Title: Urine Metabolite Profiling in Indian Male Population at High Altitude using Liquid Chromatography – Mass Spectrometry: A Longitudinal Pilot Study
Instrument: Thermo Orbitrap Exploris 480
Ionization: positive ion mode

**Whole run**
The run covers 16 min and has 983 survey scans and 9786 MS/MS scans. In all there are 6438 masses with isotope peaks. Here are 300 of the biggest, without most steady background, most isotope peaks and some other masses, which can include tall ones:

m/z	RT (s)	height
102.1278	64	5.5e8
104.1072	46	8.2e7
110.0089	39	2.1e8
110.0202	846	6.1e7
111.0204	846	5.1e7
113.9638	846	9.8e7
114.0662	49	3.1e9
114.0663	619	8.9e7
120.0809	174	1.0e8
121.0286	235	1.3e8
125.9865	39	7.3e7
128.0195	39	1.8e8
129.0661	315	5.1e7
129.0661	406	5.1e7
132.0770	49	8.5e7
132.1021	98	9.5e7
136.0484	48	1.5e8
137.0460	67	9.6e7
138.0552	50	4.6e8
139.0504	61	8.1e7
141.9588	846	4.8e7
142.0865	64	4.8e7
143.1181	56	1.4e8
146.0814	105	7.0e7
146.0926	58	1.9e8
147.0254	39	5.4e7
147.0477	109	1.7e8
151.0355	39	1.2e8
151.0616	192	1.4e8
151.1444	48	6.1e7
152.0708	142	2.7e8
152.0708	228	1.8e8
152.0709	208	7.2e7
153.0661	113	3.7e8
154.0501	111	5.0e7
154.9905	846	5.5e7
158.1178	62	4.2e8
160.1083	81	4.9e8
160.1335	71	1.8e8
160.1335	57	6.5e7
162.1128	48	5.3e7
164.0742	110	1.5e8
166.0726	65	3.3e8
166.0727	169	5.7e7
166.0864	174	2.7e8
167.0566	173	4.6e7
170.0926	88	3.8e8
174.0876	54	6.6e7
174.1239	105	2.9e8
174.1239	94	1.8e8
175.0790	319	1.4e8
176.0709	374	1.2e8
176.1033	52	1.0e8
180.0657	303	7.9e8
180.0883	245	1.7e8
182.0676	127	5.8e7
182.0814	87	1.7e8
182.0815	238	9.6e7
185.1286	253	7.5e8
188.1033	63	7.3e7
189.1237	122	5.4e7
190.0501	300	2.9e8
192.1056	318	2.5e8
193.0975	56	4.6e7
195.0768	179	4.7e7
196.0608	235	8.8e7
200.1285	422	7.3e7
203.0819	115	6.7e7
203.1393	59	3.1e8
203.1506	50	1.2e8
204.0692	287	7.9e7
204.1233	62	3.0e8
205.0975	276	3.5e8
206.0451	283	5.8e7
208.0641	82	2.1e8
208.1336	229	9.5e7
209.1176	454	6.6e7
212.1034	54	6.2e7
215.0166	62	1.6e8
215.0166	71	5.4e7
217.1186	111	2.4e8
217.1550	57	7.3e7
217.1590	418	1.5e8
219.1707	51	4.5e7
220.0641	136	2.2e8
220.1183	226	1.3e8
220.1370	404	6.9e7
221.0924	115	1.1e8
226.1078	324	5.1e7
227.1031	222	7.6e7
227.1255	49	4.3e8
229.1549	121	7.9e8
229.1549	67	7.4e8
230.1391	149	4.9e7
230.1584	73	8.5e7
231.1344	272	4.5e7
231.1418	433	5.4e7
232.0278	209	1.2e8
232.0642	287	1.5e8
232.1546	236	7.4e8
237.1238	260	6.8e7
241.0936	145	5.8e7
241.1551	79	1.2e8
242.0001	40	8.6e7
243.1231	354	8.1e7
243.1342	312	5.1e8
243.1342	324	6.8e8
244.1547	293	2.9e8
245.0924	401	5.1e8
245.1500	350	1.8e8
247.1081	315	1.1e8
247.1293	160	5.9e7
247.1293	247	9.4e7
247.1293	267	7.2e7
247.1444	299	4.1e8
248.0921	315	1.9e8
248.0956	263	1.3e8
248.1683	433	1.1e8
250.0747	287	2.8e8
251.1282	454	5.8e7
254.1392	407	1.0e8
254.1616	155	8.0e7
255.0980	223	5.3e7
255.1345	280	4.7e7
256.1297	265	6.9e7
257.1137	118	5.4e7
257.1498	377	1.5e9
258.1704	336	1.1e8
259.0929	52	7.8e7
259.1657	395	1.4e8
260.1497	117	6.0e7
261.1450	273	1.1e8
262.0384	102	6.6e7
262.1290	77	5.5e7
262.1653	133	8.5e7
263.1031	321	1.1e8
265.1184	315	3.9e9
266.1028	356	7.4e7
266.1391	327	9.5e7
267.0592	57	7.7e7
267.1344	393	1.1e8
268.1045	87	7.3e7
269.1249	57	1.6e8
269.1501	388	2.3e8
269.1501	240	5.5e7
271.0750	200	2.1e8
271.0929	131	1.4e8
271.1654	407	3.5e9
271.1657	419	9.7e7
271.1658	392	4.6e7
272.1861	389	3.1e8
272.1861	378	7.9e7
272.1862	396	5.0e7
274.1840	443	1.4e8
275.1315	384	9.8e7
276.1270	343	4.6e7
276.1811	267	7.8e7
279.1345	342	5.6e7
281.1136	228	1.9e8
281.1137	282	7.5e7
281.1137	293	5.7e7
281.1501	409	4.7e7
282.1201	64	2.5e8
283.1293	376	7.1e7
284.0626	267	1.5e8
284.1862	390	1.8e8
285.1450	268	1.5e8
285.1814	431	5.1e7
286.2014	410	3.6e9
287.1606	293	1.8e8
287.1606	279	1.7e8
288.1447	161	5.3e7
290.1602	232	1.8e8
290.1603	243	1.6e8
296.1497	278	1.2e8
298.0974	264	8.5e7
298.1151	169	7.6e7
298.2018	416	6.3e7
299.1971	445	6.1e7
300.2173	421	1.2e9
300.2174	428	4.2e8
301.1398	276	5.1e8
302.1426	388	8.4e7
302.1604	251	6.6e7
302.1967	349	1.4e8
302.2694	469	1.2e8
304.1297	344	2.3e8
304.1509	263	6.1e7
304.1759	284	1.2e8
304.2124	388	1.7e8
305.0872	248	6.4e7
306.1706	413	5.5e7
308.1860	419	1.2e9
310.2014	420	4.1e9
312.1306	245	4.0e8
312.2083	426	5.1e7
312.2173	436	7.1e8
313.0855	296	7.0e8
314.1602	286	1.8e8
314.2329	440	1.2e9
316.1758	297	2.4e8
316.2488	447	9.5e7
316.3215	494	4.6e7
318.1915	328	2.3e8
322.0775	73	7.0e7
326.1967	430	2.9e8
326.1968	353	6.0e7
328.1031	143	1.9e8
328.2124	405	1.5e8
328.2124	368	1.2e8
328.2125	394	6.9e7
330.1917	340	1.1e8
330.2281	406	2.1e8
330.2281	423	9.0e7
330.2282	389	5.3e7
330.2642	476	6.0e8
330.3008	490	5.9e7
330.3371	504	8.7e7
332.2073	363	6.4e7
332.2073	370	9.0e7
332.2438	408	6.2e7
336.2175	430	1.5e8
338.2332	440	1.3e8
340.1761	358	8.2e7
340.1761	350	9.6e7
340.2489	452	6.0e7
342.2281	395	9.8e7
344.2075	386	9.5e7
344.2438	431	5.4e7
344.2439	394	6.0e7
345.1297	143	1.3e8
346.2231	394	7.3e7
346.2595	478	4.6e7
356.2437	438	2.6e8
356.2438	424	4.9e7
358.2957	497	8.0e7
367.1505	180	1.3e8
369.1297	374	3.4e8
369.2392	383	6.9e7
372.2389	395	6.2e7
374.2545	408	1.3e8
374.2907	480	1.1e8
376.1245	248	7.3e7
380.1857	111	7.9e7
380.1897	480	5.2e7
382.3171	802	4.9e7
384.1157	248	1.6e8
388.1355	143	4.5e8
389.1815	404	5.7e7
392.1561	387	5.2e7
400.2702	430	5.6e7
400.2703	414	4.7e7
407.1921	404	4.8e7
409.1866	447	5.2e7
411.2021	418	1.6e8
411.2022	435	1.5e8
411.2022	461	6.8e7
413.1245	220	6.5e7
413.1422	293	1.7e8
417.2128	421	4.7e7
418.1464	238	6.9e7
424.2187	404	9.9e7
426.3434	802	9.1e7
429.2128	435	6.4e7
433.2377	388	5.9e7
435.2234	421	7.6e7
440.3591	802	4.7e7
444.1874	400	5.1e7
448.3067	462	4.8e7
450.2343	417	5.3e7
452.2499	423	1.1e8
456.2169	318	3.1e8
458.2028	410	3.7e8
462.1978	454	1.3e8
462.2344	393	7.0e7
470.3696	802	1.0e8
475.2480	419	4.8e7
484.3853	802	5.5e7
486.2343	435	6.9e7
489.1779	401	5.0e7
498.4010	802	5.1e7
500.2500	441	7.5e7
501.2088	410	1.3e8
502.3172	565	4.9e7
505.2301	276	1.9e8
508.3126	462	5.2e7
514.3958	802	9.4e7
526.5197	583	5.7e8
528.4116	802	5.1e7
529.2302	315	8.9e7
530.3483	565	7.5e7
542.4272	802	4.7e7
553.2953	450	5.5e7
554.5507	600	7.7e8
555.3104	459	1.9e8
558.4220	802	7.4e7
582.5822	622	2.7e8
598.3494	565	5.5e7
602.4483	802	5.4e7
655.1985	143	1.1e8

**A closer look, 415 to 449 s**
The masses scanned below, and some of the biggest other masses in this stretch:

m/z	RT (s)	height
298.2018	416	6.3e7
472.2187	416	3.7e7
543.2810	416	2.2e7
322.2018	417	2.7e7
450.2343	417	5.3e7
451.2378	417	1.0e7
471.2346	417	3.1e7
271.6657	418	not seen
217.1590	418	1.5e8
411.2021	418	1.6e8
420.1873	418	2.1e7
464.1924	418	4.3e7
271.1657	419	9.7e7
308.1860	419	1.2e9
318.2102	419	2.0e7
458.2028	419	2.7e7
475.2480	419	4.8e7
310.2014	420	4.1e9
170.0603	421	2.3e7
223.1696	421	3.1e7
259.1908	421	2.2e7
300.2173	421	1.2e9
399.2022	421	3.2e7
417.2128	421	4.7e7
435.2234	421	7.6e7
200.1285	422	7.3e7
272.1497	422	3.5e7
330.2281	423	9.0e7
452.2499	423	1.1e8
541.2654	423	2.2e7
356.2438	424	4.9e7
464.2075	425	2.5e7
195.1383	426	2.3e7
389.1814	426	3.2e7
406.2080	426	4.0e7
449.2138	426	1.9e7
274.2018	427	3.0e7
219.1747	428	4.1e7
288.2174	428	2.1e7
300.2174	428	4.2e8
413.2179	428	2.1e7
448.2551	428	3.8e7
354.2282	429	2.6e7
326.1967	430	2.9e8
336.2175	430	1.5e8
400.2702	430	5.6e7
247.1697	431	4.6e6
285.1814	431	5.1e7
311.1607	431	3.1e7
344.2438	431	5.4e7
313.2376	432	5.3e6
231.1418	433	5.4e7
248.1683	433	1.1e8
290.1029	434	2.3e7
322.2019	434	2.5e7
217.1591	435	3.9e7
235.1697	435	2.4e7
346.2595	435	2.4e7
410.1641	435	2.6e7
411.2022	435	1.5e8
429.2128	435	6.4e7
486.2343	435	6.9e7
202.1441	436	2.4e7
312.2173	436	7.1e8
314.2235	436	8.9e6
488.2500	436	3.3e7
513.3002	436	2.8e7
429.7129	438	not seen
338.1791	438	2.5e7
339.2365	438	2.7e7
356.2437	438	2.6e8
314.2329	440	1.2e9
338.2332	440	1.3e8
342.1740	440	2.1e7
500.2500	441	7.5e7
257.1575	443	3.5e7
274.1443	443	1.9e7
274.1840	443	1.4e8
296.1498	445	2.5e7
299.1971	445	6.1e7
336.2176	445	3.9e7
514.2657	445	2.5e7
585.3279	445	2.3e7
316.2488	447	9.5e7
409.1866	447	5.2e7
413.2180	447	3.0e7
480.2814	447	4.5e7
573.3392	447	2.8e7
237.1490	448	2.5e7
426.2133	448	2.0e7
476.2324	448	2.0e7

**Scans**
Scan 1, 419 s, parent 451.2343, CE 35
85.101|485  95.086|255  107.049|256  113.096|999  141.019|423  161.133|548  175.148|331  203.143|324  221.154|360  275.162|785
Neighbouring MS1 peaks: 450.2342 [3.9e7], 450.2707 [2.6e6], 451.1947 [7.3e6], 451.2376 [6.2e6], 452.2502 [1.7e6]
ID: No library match. Tentative formulas, best first: C25H31N4O4+ 0.16. Low-mass fragments fit 161.133 C12H17+, 141.019 C6H5O4+, 113.096 C7H13O+, 107.049 C7H7O+, 95.086 C7H11+, 85.101 C6H13+. The spectrum may be mixed.

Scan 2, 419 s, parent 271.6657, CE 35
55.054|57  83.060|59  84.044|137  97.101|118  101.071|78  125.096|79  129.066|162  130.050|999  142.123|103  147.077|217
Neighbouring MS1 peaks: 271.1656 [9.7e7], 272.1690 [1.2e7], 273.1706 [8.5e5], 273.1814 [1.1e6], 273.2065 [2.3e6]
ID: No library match. No formula scored well. Low-mass fragments fit 55.054 C4H7+.

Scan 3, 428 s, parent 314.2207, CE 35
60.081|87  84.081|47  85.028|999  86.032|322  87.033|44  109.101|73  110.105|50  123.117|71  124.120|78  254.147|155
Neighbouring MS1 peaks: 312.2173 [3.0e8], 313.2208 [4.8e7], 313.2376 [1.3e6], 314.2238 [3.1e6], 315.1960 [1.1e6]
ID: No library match. No formula scored well. Low-mass fragments fit 123.117 C9H15+, 109.101 C8H13+, 85.028 C4H5O2+, 60.081 C3H10N+. Commonly read as 85.028 (the acylcarnitine marker), though other structures fit.

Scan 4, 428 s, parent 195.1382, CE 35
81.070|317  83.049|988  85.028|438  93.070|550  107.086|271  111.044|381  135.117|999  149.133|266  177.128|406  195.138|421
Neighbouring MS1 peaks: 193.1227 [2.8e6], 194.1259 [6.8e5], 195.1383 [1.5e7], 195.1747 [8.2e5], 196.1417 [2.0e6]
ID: The ion is C12H19O2+. (p = 1.00).
Peak assignments: 81.070: C6H9+ | 83.049: C5H7O+ | 85.028: C4H5O2+ | 93.070: C7H9+ | 107.086: C8H11+ loss of C4H8O2 | 111.044: C6H7O2+ loss of C6H12 | 135.117: C10H15+ loss of C2H4O2 | 149.133: C11H17+ loss of CH2O2 | 177.128: C12H17O+ loss of H2O | 195.138: C12H19O2+ (precursor)

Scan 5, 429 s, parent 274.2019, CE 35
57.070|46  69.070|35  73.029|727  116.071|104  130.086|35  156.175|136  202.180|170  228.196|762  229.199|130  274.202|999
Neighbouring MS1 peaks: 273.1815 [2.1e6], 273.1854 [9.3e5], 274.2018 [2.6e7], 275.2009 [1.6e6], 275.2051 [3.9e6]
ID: The ion is C14H28NO4+. (p = 0.95). Likely class: Carboxylic acids and derivatives.
Peak assignments: 57.070: C4H9+ | 69.070: C5H9+ | 73.029: C3H5O2+ | 116.071: C5H10NO2+ | 130.086: C6H12NO2+ | 156.175: C10H22N+ | 202.180: C11H24NO2+ loss of C3H4O2 | 228.196: C13H26NO2+ loss of CH2O2 | 274.202: C14H28NO4+ (precursor)

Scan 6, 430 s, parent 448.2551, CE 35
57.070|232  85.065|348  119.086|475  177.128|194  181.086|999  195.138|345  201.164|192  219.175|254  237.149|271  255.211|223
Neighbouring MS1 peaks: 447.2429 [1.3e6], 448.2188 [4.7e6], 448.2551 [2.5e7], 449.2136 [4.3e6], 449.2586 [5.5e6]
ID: Best ion formula, uncertain: C21H38NO9+. (p = 0.63).
Peak assignments: 57.070: C4H9+ | 85.065: C5H9O+ | 119.086: C9H11+ | 177.128: C12H17O+ | 181.086: C10H13O3+ | 195.138: C12H19O2+ | 201.164: C15H21+ | 219.175: C15H23O+ | 237.149: C14H21O3+ | 255.211: C19H27+

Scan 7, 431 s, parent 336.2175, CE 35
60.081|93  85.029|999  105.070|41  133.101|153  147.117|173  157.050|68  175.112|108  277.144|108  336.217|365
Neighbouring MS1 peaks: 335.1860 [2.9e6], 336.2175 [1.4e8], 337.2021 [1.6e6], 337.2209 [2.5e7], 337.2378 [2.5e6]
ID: The ion is C19H30NO4+. (p = 1.00). Likely class: Fatty Acyls.
Peak assignments: 60.081: C3H10N+ | 85.029: C4H5O2+ | 105.070: C8H9+ | 133.101: C10H13+ | 147.117: C11H15+ | 157.050: C7H9O4+ | 175.112: C12H15O+ | 277.144: C16H21O4+ loss of C3H9N | 336.217: C19H30NO4+ (precursor)

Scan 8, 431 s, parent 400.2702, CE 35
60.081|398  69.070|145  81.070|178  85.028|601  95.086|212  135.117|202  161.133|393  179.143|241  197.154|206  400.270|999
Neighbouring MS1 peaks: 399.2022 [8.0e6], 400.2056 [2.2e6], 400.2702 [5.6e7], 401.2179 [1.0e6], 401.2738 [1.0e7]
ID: Lipid: CAR 14:2;O2 (C21H37NO6, [M+H]+).
Peak assignments: 60.081: C3H10N+ | 69.070: C5H9+ | 81.070: C6H9+ | 85.028: C4H5O2+ | 95.086: C7H11+ | 135.117: C10H15+ | 161.133: C12H17+ | 179.143: C12H19O+ | 197.154: C12H21O2+ | 400.270: C21H38NO6+ (precursor)

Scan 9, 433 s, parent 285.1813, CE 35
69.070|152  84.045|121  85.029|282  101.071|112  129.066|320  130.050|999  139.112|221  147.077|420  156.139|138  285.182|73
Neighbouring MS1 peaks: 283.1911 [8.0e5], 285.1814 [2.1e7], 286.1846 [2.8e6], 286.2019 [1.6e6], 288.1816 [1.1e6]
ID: The ion is C14H25N2O4+. (p = 1.00). Likely class: Carboxylic acids and derivatives.
Peak assignments: 69.070: C5H9+ | 84.045: C4H6NO+ | 85.029: C4H5O2+ | 101.071: C4H9N2O+ | 129.066: C5H9N2O2+ | 130.050: C5H8NO3+ | 139.112: C9H15O+ | 147.077: C5H11N2O3+ | 156.139: C9H18NO+ | 285.182: C14H25N2O4+ (precursor)

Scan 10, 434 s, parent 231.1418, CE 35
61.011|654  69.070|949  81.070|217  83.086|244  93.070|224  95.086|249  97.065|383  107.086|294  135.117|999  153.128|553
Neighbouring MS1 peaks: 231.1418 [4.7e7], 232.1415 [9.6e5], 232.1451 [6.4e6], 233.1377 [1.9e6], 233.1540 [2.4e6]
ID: The ion is C12H23O2S+. (p = 0.99).
Peak assignments: 61.011: C2H5S+ | 69.070: C5H9+ | 81.070: C6H9+ | 83.086: C6H11+ | 93.070: C7H9+ | 95.086: C7H11+ | 97.065: C6H9O+ | 107.086: C8H11+ | 135.117: C10H15+ | 153.128: C10H17O+ loss of C2H6OS

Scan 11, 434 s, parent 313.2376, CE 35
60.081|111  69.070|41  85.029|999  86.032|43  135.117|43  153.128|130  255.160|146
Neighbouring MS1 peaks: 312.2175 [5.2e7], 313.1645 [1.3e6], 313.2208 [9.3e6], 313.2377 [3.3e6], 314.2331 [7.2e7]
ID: The ion is C18H33O4+. (p = 0.98).
Peak assignments: 69.070: C5H9+ | 85.029: C4H5O2+ | 135.117: C10H15+ | 153.128: C10H17O+ | 255.160: C14H23O4+ loss of C4H10

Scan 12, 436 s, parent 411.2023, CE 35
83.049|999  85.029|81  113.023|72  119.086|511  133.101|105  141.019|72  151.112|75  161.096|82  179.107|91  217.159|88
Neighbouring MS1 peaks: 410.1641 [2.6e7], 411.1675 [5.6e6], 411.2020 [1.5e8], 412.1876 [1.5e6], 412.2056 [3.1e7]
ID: Best ion formula, uncertain: C21H31O8+. (p = 0.79).
Peak assignments: 83.049: C5H7O+ | 85.029: C4H5O2+ | 113.023: C5H5O3+ | 119.086: C9H11+ | 133.101: C10H13+ | 141.019: C6H5O4+ | 151.112: C10H15O+ | 161.096: C11H13O+ | 179.107: C11H15O2+ | 217.159: C15H21O+

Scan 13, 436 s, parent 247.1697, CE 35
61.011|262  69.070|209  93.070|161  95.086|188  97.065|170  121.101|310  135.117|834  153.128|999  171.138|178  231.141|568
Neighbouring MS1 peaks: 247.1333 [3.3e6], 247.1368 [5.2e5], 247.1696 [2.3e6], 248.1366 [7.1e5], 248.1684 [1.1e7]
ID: The ion is C16H23O2+. (p = 0.98).
Possible structures (probability): 10-phenoxydecanoic acid, O=C(O)CCCCCCCCCOc1ccccc1 as [M+H-H2O]+ 0.06 | C=CCCCCCCCC(=O)Oc1ccccc1 as [M+H]+ (in silico) 0.05 | not listed 0.89
Peak assignments: 69.070: C5H9+ | 93.070: C7H9+ | 95.086: C7H11+ | 97.065: C6H9O+ | 121.101: C9H13+ | 135.117: C10H15+ | 153.128: C10H17O+ loss of C6H6O | 171.138: C10H19O2+ loss of C6H4

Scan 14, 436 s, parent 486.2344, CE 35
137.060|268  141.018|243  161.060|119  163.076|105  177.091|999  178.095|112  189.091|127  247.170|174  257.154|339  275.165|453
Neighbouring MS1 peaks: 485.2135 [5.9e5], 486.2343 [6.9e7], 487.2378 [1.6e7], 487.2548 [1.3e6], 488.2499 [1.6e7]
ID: C23H36NO10+; most likely C23H32O10 as [M+NH4]+. No structure assigned. (p = 0.97).
Peak assignments: 137.060: C8H9O2+ | 141.018: C6H5O4+ | 161.060: C10H9O2+ | 163.076: C10H11O2+ | 177.091: C11H13O2+ | 189.091: C12H13O2+ | 247.170: C16H23O2+ | 257.154: C17H21O2+ | 275.165: C17H23O3+

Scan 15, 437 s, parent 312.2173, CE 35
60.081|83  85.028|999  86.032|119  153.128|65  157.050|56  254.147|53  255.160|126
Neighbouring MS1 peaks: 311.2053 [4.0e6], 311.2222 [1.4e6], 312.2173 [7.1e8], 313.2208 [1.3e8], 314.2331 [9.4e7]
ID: Lipid: CAR 10:2 (C17H29NO4, [M+H]+).
Peak assignments: 60.081: C3H10N+ | 85.028: C4H5O2+ | 153.128: C10H17O+ | 157.050: C7H9O4+ | 255.160: C14H23O4+ loss of C3H7N

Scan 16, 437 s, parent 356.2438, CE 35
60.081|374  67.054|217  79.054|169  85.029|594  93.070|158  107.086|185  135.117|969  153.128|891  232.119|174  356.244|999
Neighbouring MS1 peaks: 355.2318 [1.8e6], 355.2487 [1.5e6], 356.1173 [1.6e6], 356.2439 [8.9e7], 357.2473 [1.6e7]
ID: Level 3: CAR 12:2;O | C19H33NO5 | [M+H]+.
Peak assignments: 60.081: C3H10N+ | 67.054: C5H7+ | 79.054: C6H7+ | 85.029: C4H5O2+ | 93.070: C7H9+ | 107.086: C8H11+ | 135.117: C10H15+ | 153.128: C10H17O+ | 232.119: C10H18NO5+ | 356.244: C19H34NO5+ (precursor)

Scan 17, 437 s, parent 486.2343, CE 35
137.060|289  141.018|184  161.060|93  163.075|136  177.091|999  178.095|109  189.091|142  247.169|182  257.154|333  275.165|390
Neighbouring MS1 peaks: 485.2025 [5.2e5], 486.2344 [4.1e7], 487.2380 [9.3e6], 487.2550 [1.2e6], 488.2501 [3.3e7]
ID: C23H36NO10+; most likely C23H32O10 as [M+NH4]+. No structure assigned. (p = 0.97).
Peak assignments: 137.060: C8H9O2+ | 141.018: C6H5O4+ | 161.060: C10H9O2+ | 163.075: C10H11O2+ | 177.091: C11H13O2+ | 189.091: C12H13O2+ | 247.169: C16H23O2+ | 257.154: C17H21O2+ | 275.165: C17H23O3+

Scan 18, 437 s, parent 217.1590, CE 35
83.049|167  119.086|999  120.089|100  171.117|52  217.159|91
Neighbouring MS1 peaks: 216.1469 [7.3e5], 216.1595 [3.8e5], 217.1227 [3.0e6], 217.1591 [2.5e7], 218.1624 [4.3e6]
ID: The ion is C15H21O+. (p = 1.00). Likely class: Prenol lipids.
Peak assignments: 83.049: C5H7O+ | 119.086: C9H11+ loss of C6H10O | 171.117: C13H15+ loss of C2H6O | 217.159: C15H21O+ (precursor)

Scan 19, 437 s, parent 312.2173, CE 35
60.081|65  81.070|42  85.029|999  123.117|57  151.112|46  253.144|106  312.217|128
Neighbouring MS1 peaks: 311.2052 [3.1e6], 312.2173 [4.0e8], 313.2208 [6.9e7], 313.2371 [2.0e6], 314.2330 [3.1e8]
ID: Lipid: CAR 10:2 (C17H29NO4, [M+H]+).
Peak assignments: 60.081: C3H10N+ | 81.070: C6H9+ | 85.029: C4H5O2+ | 123.117: C9H15+ | 151.112: C10H15O+ | 253.144: C14H21O4+ loss of C3H9N | 312.217: C17H30NO4+ (precursor)

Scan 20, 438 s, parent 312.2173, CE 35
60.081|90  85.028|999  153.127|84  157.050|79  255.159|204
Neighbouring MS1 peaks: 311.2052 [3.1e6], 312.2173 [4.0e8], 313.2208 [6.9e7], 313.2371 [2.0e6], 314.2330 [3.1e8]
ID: The ion is C17H30NO4+. (p = 1.00). Likely class: Fatty Acyls.
Peak assignments: 60.081: C3H10N+ | 85.028: C4H5O2+ | 153.127: C10H17O+ | 157.050: C7H9O4+ | 255.159: C14H23O4+ loss of C3H7N

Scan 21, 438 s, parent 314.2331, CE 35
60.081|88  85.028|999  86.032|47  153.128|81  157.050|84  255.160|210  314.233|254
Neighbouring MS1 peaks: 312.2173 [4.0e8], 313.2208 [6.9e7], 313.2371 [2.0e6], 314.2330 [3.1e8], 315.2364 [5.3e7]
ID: [M]+ of CAR 10:1, C17H32NO4; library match, given at the level the spectrum supports. Belongs to acylcarnitine.
Peak assignments: 60.081: C3H10N+ | 85.028: C4H5O2+ | 153.128: C10H17O+ | 255.160: C14H23O4+ loss of C3H9N | 314.233: C17H32NO4+ (precursor)

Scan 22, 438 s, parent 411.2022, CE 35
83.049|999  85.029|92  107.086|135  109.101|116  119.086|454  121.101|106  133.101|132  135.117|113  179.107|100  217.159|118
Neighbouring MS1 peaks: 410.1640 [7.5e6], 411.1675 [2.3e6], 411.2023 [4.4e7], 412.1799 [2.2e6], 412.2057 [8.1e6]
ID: The ion is C21H31O8+. (p = 0.93).
Peak assignments: 83.049: C5H7O+ | 85.029: C4H5O2+ | 107.086: C8H11+ | 109.101: C8H13+ | 119.086: C9H11+ | 121.101: C9H13+ | 133.101: C10H13+ | 135.117: C10H15+ | 179.107: C11H15O2+ | 217.159: C15H21O+

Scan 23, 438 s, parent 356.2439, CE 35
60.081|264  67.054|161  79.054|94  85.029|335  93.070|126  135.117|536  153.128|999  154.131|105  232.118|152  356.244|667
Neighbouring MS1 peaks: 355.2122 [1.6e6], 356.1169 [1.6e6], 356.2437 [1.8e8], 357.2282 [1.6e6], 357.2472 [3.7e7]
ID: C19H34NO5+; most likely C19H33NO5 as [M+H]+. No structure assigned. (p = 0.93).
Peak assignments: 60.081: C3H10N+ | 67.054: C5H7+ | 79.054: C6H7+ | 85.029: C4H5O2+ | 93.070: C7H9+ | 135.117: C10H15+ | 153.128: C10H17O+ | 232.118: C10H18NO5+ | 356.244: C19H34NO5+ (precursor)

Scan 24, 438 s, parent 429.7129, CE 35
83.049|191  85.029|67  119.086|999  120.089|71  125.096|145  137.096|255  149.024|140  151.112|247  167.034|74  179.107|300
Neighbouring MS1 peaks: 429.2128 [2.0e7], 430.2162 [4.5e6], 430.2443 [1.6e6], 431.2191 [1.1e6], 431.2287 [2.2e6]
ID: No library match. No formula scored well. Low-mass fragments fit 151.112 C10H15O+, 137.096 C9H13O+, 125.096 C8H13O+, 119.086 C9H11+, 85.029 C4H5O2+, 83.049 C5H7O+.

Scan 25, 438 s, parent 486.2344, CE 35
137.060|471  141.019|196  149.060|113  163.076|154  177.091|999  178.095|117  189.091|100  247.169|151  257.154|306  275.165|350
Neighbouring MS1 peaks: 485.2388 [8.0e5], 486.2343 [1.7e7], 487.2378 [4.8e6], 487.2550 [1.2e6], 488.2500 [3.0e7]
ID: C23H36NO10+; most likely C23H32O10 as [M+NH4]+. No structure assigned. (p = 0.96).
Peak assignments: 137.060: C8H9O2+ | 141.019: C6H5O4+ | 149.060: C9H9O2+ | 163.076: C10H11O2+ | 177.091: C11H13O2+ | 189.091: C12H13O2+ | 247.169: C16H23O2+ | 257.154: C17H21O2+ | 275.165: C17H23O3+

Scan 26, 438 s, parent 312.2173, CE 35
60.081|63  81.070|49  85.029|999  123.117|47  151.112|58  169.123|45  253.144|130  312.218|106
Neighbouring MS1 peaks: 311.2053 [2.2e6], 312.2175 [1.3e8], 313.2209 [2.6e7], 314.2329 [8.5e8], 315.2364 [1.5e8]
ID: acylcarnitine; CAR 10:2; C17H29NO4; [M+H]+.
Peak assignments: 60.081: C3H10N+ | 81.070: C6H9+ | 85.029: C4H5O2+ | 123.117: C9H15+ | 151.112: C10H15O+ | 169.123: C10H17O2+ | 253.144: C14H21O4+ loss of C3H9N | 312.218: C17H30NO4+ (precursor)

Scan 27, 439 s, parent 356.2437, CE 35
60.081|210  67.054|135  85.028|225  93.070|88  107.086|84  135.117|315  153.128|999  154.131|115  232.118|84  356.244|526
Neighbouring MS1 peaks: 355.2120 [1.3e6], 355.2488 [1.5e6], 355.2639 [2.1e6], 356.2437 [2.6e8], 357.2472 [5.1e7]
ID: Best ion formula, uncertain: C19H34NO5+. (p = 0.82).
Peak assignments: 60.081: C3H10N+ | 67.054: C5H7+ | 85.028: C4H5O2+ | 93.070: C7H9+ | 107.086: C8H11+ | 135.117: C10H15+ | 153.128: C10H17O+ | 232.118: C10H18NO5+ | 356.244: C19H34NO5+ (precursor)

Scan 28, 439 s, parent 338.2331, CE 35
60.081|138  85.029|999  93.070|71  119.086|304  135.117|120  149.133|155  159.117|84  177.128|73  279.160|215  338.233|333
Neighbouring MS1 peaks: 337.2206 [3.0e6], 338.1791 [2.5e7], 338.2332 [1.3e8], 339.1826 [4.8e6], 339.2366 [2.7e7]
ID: acylcarnitine; CAR 12:3; C19H31NO4; [M+H]+. The chain is known only by its carbons and double bonds.
Peak assignments: 60.081: C3H10N+ | 85.029: C4H5O2+ | 93.070: C7H9+ | 119.086: C9H11+ | 135.117: C10H15+ | 149.133: C11H17+ | 159.117: C12H15+ | 177.128: C12H17O+ | 279.160: C16H23O4+ loss of C3H9N | 338.233: C19H32NO4+ (precursor)

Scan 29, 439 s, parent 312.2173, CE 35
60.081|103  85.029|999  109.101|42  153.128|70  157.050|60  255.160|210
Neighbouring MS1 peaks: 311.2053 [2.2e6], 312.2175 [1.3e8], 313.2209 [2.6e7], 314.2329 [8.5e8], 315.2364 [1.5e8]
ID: The ion is C17H30NO4+. (p = 1.00). Likely class: Fatty Acyls.
Peak assignments: 60.081: C3H10N+ | 85.029: C4H5O2+ | 109.101: C8H13+ | 153.128: C10H17O+ | 157.050: C7H9O4+ | 255.160: C14H23O4+ loss of C3H7N

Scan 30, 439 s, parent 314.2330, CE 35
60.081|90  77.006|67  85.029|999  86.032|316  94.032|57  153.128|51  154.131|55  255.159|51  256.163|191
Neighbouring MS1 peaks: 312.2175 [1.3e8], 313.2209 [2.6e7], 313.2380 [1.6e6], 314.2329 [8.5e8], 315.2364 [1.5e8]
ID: [M+H]+ of CAR 10:1, C17H31NO4 (rule-based lipid annotation).
Peak assignments: 60.081: C3H10N+ | 85.029: C4H5O2+ | 153.128: C10H17O+ | 255.159: C14H23O4+ loss of C3H9N

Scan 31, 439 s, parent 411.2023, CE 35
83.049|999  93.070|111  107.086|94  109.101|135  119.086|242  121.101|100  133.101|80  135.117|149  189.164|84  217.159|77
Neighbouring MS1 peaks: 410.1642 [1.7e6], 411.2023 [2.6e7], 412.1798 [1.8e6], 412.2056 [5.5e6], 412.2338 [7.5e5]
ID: Best ion formula, uncertain: C21H31O8+. (p = 0.80).
Peak assignments: 83.049: C5H7O+ | 93.070: C7H9+ | 107.086: C8H11+ | 109.101: C8H13+ | 119.086: C9H11+ | 121.101: C9H13+ | 133.101: C10H13+ | 135.117: C10H15+ | 189.164: C14H21+ | 217.159: C15H21O+

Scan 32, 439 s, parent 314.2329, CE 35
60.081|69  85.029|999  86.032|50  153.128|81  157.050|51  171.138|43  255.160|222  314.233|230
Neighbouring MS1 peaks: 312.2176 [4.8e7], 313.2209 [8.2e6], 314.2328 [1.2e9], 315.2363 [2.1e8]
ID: CAR 10:1, C17H32NO4, [M]+ (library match).
Peak assignments: 60.081: C3H10N+ | 85.029: C4H5O2+ | 153.128: C10H17O+ | 255.160: C14H23O4+ loss of C3H9N | 314.233: C17H32NO4+ (precursor)

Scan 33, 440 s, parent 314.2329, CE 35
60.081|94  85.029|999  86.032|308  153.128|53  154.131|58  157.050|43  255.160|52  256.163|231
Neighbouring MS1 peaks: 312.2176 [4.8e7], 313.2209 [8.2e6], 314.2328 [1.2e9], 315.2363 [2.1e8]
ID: Level 3: CAR 10:1 | C17H31NO4 | [M+H]+.
Peak assignments: 60.081: C3H10N+ | 85.029: C4H5O2+ | 153.128: C10H17O+ | 157.050: C7H9O4+ | 255.160: C14H23O4+ loss of C3H9N

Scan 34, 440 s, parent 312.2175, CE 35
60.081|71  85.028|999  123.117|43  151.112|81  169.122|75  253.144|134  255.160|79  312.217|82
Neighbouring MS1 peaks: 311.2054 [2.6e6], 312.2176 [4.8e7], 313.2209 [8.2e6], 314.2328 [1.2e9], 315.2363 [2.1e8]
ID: CAR 10:2, C17H29NO4, [M+H]+; acylcarnitine by its class-specific fragments.
Peak assignments: 60.081: C3H10N+ | 85.028: C4H5O2+ | 123.117: C9H15+ | 151.112: C10H15O+ | 169.122: C10H17O2+ | 253.144: C14H21O4+ loss of C3H9N | 255.160: C14H23O4+ loss of C3H7N | 312.217: C17H30NO4+ (precursor)

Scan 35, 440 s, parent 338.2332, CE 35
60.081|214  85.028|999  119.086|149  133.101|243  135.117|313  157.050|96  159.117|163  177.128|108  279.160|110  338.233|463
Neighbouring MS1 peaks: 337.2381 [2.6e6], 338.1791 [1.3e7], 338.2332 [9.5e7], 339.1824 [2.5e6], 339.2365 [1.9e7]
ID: Level 3: CAR 12:3 | C19H31NO4 | [M+H]+.
Peak assignments: 60.081: C3H10N+ | 85.028: C4H5O2+ | 119.086: C9H11+ | 133.101: C10H13+ | 135.117: C10H15+ | 157.050: C7H9O4+ | 159.117: C12H15+ | 177.128: C12H17O+ | 279.160: C16H23O4+ loss of C3H9N | 338.233: C19H32NO4+ (precursor)

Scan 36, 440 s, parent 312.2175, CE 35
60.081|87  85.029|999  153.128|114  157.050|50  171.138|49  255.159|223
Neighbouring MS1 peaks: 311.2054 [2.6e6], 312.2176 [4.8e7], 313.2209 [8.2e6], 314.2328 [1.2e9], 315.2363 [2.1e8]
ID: The ion is C17H30NO4+. (p = 1.00). Likely class: Fatty Acyls.
Peak assignments: 60.081: C3H10N+ | 85.029: C4H5O2+ | 153.128: C10H17O+ | 157.050: C7H9O4+ | 171.138: C10H19O2+ | 255.159: C14H23O4+ loss of C3H7N

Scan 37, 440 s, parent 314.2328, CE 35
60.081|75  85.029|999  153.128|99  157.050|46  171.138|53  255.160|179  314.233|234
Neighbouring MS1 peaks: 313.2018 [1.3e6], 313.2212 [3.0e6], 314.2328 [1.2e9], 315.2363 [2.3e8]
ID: C17H32NO4, seen as [M]+: CAR 10:1.
Peak assignments: 60.081: C3H10N+ | 85.029: C4H5O2+ | 153.128: C10H17O+ | 255.160: C14H23O4+ loss of C3H9N | 314.233: C17H32NO4+ (precursor)

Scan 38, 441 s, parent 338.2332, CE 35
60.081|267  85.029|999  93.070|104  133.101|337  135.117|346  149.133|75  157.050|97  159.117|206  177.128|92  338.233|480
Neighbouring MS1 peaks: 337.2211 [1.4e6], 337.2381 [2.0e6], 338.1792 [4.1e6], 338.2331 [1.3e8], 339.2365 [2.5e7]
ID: Fragments are those of a acylcarnitine. Mass fits CAR 12:3, C19H31NO4, as [M+H]+.
Peak assignments: 60.081: C3H10N+ | 85.029: C4H5O2+ | 93.070: C7H9+ | 133.101: C10H13+ | 135.117: C10H15+ | 149.133: C11H17+ | 157.050: C7H9O4+ | 159.117: C12H15+ | 177.128: C12H17O+ | 338.233: C19H32NO4+ (precursor)

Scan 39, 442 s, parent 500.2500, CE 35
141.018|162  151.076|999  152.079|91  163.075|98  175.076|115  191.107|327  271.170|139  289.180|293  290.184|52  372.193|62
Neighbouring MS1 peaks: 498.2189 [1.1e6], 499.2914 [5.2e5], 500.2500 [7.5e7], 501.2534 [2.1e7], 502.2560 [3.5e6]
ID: C24H38NO10+; most likely C24H34O10 as [M+NH4]+. No structure assigned. (p = 0.99).
Peak assignments: 141.018: C6H5O4+ | 151.076: C9H11O2+ | 163.075: C10H11O2+ | 175.076: C11H11O2+ | 191.107: C12H15O2+ | 271.170: C18H23O2+ | 289.180: C18H25O3+

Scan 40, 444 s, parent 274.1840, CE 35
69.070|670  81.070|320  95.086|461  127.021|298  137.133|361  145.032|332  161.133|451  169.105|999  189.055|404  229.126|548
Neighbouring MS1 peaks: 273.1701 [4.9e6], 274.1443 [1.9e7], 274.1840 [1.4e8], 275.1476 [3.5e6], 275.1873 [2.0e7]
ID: The ion is C14H28NO2S+. (p = 0.93).
Peak assignments: 69.070: C5H9+ | 81.070: C6H9+ | 95.086: C7H11+ | 127.021: C6H7OS+ | 137.133: C10H17+ | 145.032: C6H9O2S+ | 161.133: C12H17+ | 169.105: C10H17S+ | 229.126: C12H21O2S+ loss of C2H7N

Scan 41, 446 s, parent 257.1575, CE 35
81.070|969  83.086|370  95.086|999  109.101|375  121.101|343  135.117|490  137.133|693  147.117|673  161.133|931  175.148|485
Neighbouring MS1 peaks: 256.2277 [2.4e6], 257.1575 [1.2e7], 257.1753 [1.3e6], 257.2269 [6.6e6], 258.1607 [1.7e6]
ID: Best ion formula, uncertain: C14H25O2S+. (p = 0.70).
Peak assignments: 81.070: C6H9+ | 83.086: C6H11+ | 95.086: C7H11+ | 109.101: C8H13+ | 121.101: C9H13+ | 135.117: C10H15+ | 137.133: C10H17+ | 147.117: C11H15+ | 161.133: C12H17+ | 175.148: C13H19+

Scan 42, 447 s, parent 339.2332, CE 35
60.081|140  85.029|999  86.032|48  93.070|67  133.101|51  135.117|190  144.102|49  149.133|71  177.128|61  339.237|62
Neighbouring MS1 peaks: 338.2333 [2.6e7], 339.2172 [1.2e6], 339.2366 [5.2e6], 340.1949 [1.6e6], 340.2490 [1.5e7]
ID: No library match. No formula scored well. Low-mass fragments fit 149.133 C11H17+, 135.117 C10H15+, 133.101 C10H13+, 93.070 C7H9+, 85.029 C4H5O2+, 60.081 C3H10N+. Commonly read as 85.029 (the acylcarnitine marker), though other structures fit.

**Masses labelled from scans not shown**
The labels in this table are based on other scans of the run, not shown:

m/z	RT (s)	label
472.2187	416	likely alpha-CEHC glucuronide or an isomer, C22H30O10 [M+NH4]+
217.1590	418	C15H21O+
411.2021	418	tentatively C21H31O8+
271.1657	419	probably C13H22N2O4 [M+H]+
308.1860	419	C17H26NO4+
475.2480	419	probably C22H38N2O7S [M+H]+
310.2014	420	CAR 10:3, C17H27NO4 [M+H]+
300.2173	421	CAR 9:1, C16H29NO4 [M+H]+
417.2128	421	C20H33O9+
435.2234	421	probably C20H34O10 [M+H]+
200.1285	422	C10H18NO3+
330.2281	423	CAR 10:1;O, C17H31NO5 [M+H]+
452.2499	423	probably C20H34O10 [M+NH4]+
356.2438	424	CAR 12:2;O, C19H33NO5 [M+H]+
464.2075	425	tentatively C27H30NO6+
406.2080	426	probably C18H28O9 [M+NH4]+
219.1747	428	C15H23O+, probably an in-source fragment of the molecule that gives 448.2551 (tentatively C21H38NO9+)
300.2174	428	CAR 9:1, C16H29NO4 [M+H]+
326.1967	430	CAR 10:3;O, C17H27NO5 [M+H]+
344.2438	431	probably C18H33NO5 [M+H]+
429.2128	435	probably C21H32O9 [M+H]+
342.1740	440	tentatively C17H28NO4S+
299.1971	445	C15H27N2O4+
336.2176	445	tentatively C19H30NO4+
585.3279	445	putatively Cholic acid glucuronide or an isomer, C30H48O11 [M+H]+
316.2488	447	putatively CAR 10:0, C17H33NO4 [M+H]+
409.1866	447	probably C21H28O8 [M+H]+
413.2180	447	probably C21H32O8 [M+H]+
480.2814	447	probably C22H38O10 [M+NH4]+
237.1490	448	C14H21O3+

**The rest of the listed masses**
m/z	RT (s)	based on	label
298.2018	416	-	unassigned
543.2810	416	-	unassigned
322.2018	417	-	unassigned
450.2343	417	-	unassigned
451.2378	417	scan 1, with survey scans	probably an isotope peak of 450.2343
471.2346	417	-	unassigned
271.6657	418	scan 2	unassigned
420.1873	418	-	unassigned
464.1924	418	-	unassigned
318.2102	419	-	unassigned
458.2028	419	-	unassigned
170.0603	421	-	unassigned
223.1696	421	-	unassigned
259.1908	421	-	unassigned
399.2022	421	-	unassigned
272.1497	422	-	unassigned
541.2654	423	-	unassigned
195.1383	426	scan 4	C12H19O2+
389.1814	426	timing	probably [M+H]+ of the molecule that gives 406.2080 (C18H28O9)
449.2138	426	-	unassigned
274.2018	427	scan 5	C14H28NO4+
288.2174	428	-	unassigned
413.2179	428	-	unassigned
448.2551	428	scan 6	tentatively C21H38NO9+
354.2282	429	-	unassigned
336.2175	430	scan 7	C19H30NO4+
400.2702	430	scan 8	CAR 14:2;O2, C21H37NO6 [M+H]+
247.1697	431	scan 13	C16H23O2+
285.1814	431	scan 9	C14H25N2O4+
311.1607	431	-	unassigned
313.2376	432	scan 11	C18H33O4+
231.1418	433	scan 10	C12H23O2S+
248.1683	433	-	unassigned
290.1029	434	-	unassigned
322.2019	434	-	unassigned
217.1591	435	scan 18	C15H21O+
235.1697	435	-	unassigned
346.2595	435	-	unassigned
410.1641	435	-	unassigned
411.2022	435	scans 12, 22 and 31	tentatively C21H31O8+
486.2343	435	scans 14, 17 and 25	probably C23H32O10 [M+NH4]+
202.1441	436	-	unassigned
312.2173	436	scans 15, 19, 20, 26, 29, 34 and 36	CAR 10:2, C17H29NO4 [M+H]+
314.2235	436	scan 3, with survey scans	probably an isotope peak of 312.2173
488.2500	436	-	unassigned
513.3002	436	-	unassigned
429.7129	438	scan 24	unassigned
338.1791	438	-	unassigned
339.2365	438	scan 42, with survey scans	probably an isotope peak of 338.2332
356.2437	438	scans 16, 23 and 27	CAR 12:2;O, C19H33NO5 [M+H]+
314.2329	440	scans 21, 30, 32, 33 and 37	putatively CAR 10:1, C17H32NO4 [M]+
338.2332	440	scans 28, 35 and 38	CAR 12:3, C19H31NO4 [M+H]+
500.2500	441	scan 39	probably C24H34O10 [M+NH4]+
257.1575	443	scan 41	tentatively C14H25O2S+
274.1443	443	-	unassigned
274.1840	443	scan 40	C14H28NO2S+
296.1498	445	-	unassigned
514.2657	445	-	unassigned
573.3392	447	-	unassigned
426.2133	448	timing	probably [M+NH4]+ of the molecule that gives 409.1866 (C21H28O8)
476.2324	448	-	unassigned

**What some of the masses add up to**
- At 426 s, 2 masses probably come from one molecule, C18H28O9: 406.2080 [M+NH4]+ and 389.1814 [M+H]+.
- At 447 s, 2 masses probably come from one molecule, C21H28O8: 409.1866 [M+H]+ and 426.2133 [M+NH4]+.